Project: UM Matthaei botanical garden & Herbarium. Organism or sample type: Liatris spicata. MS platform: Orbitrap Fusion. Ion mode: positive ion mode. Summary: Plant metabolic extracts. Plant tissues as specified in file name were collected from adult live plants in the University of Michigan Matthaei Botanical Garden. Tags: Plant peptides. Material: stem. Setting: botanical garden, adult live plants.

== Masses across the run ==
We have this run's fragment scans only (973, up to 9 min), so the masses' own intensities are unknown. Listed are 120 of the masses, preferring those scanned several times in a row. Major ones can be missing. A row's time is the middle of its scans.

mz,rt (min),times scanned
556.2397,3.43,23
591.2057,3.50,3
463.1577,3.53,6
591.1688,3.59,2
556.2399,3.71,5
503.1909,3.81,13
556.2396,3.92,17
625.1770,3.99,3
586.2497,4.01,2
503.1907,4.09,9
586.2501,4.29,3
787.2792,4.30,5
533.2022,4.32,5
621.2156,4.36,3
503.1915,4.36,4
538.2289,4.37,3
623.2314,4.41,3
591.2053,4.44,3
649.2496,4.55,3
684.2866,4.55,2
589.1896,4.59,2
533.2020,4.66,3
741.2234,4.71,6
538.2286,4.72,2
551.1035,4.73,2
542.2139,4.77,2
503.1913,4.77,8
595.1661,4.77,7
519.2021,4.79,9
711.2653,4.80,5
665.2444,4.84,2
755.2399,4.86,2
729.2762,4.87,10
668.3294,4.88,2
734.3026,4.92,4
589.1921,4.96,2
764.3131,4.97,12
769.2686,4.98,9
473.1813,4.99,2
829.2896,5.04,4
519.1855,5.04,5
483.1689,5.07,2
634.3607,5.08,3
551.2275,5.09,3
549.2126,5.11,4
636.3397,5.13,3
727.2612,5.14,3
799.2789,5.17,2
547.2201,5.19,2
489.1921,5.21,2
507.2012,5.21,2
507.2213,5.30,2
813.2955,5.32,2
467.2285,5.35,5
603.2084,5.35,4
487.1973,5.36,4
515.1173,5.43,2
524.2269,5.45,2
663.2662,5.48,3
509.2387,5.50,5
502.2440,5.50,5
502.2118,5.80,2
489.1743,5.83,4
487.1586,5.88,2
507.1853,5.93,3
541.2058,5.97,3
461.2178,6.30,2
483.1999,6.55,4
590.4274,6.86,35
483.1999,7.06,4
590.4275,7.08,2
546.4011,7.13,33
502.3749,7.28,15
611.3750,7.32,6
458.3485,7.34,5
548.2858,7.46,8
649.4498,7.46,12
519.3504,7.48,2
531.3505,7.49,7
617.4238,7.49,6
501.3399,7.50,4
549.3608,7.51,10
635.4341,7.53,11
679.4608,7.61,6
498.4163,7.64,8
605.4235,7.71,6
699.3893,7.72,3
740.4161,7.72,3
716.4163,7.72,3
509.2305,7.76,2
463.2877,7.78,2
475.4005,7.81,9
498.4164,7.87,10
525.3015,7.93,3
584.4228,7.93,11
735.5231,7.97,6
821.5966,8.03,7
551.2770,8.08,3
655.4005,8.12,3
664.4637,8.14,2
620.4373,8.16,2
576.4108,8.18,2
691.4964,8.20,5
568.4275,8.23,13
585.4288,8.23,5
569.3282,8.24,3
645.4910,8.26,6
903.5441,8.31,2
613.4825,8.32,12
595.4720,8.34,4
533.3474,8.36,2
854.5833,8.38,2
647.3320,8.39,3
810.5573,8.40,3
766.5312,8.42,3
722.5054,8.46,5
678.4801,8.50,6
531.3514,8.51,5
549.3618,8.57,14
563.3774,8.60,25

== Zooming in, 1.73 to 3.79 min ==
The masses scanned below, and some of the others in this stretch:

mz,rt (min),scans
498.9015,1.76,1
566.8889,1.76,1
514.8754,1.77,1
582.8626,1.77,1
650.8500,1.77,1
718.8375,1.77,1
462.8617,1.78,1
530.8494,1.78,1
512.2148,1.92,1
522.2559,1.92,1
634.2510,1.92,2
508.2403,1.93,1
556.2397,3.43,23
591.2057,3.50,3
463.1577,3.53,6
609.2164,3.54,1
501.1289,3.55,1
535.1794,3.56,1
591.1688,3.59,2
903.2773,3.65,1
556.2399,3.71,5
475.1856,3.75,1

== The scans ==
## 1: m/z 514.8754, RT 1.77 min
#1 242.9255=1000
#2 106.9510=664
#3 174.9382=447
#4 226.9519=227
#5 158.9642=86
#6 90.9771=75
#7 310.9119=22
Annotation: Reads as inorganic or metal-containing ion. Estimated probability 0.80.

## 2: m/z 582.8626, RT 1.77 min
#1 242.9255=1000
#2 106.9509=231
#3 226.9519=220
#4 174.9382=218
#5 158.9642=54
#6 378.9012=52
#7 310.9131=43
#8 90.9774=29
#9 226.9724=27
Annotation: Reads as inorganic or metal-containing ion. Estimated probability 0.80.

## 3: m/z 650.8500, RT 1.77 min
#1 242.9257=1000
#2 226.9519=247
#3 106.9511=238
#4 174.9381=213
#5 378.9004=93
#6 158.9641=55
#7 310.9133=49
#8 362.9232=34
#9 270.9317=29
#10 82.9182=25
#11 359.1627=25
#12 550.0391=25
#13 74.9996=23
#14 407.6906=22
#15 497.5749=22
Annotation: Reads as inorganic or metal-containing ion. Estimated probability 0.80.

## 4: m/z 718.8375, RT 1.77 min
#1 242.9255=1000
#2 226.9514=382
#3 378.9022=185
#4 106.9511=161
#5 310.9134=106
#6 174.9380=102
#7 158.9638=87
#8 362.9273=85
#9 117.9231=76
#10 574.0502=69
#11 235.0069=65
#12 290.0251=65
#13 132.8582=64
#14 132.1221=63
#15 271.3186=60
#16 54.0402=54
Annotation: Probably not a sample metabolite as such: salt cluster ion, C10H10O20Na10K+. Estimated probability 0.83.

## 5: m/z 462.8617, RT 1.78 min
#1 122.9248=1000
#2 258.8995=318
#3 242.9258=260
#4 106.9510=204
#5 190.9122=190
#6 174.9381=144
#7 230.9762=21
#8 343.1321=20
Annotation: Reads as inorganic or metal-containing ion. Estimated probability 0.80.

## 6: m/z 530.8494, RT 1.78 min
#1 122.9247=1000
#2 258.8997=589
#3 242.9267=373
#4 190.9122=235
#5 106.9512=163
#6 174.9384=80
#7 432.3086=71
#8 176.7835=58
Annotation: Reads as inorganic or metal-containing ion. Estimated probability 0.80.

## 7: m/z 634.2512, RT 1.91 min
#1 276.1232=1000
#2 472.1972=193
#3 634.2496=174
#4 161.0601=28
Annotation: Tentative composition C31H40NO13+. This scan alone may not settle the call. Estimated probability 0.71.
Annotated peaks:
  634.2496 = C31H40NO13+ precursor
  472.1972 = C25H30NO8+
  276.1232 = C15H18NO4+

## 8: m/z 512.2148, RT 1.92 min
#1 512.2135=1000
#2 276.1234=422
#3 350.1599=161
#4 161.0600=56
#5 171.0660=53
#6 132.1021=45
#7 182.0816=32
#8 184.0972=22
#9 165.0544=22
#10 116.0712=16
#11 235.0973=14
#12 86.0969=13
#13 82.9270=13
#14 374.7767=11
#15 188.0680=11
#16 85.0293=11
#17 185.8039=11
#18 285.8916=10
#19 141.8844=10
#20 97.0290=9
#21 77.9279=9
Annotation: Candidate ion formulas, none certain: C24H34NO11+ 0.20. Low-mass fragments fit 132.1021 C6H14NO2+.

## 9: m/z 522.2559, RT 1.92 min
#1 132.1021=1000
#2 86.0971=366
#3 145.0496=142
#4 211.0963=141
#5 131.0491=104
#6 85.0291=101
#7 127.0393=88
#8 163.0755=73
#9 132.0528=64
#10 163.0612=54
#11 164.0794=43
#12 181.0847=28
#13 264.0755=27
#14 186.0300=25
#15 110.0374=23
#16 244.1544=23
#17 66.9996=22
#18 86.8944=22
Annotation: Tentative composition C23H40NO12+. This scan alone may not settle the call. Estimated probability 0.83.
Annotated peaks:
  211.0963 = C11H15O4+
  163.0755 = C10H11O2+
  163.0612 = C6H11O5+
  145.0496 = C6H9O4+
  131.0491 = C9H7O+
  127.0393 = C6H7O3+
  85.0291 = C4H5O2+

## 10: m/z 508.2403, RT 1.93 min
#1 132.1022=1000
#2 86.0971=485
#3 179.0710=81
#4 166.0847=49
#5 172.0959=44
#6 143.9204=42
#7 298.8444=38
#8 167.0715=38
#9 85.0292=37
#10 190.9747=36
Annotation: Ion formula C22H38NO12+; adduct and structure open. This scan alone may not settle the call. Estimated probability 0.93.
Annotated peaks:
  179.0710 = C10H11O3+

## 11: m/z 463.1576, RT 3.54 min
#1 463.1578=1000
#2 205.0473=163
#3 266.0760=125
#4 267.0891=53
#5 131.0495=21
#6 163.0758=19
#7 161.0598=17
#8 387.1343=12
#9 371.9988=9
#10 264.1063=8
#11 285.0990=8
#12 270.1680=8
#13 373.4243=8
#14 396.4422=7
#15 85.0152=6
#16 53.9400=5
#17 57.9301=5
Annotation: Tentatively COc1cc(C(O)C(CO)Oc2c(OC)cc(C(O)C(O)CO)cc2OC)ccc1O (C21H28O10, [M+Na]+). Estimated probability 0.58.
Annotated peaks:
  463.1578 = C21H28NaO10+ precursor
  266.0760 = C11H15NaO6+•
  205.0473 = C9H10NaO4+
  163.0758 = C10H11O2+
  161.0598 = C10H9O2+
  131.0495 = C9H7O+
Ranked candidates for C21H28O10 [M+Na]+:
  COc1cc(C(O)C(CO)Oc2c(OC)cc(C(O)C(O)CO)cc2OC)ccc1O (0.58)
  something else (0.42)

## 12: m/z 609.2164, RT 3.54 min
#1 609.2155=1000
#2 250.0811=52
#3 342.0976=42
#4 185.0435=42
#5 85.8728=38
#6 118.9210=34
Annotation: Tentative composition C27H38NaO14+. This scan alone may not settle the call.

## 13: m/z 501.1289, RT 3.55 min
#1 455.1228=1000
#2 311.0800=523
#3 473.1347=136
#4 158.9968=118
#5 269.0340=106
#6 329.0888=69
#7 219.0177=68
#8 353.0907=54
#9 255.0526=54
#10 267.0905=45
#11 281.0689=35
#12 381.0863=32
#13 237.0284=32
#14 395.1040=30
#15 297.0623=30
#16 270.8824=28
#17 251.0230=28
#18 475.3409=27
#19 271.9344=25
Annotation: Probably not a sample metabolite as such: iron adduct ion, FeC18H29N4O9+. Estimated probability 0.51.

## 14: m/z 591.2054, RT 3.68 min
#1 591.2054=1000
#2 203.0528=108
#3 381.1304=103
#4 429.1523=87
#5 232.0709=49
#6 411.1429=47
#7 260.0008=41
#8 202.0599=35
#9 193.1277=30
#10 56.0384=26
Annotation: C27H36NaO13+; most likely C27H36O13 as [M+Na]+. No structure assigned. Estimated probability 0.70.
Annotated peaks:
  591.2054 = C27H36NaO13+ precursor
  429.1523 = C21H26NaO8+
  411.1429 = C21H24NaO7+
  381.1304 = C20H22NaO6+
  232.0709 = C11H13NaO4+•
  203.0528 = C6H12NaO6+
  202.0599 = C10H11NaO3+•
Ranked candidates for C27H36O13 [M+Na]+:
  Guaiacylglycerol beta-sinapyl ether 7-O-glucoside, COc1cc(C(OC2OC(CO)C(O)C(O)C2O)C(CO)Oc2c(OC)cc(C=CCO)cc2OC)ccc1O (0.21)
  Citrusin B, COc1cc(C(O)C(CO)Oc2c(OC)cc(C=CCO)cc2OC)ccc1OC1OC(CO)C(O)C(O)C1O (0.07)
  COc1cc(C=CCO)ccc1OC(CO)C(OC1OC(CO)C(O)C(O)C1O)c1cc(OC)c(O)c(OC)c1 (0.04)
  something else (0.68)

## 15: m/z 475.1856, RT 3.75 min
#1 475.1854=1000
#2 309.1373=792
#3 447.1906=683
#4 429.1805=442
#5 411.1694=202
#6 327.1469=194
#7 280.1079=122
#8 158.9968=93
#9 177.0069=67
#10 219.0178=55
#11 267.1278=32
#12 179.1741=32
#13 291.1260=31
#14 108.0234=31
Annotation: Neutral losses: CO to 447.1906, CH2O2 to 429.1805, CH2O2 + H2O to 411.1694.

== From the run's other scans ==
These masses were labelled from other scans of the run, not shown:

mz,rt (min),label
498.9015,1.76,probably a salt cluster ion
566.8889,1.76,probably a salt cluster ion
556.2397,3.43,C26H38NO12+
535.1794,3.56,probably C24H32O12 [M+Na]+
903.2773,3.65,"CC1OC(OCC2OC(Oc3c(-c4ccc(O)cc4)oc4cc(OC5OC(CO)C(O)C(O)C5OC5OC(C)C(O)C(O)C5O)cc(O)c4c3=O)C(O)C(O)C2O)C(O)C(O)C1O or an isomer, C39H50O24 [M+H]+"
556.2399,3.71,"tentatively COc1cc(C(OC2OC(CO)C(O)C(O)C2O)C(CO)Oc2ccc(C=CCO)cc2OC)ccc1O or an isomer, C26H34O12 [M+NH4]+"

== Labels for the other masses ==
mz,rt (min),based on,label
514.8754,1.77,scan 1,probably an inorganic or metal-containing ion
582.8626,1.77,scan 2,probably an inorganic or metal-containing ion
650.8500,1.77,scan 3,probably an inorganic or metal-containing ion
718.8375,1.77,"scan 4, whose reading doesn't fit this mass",unknown
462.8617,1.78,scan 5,probably an inorganic or metal-containing ion
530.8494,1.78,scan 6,probably an inorganic or metal-containing ion
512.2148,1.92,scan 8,unknown
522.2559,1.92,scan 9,tentatively C23H40NO12+
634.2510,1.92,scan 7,tentatively C31H40NO13+
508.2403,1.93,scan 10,probably C22H38NO12+
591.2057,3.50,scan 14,probably C27H36O13 [M+Na]+
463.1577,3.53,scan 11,"tentatively COc1cc(C(O)C(CO)Oc2c(OC)cc(C(O)C(O)CO)cc2OC)ccc1O, C21H28O10 [M+Na]+"
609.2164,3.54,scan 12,tentatively C27H38NaO14+
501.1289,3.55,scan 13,probably an iron adduct ion
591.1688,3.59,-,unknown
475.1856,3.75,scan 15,unknown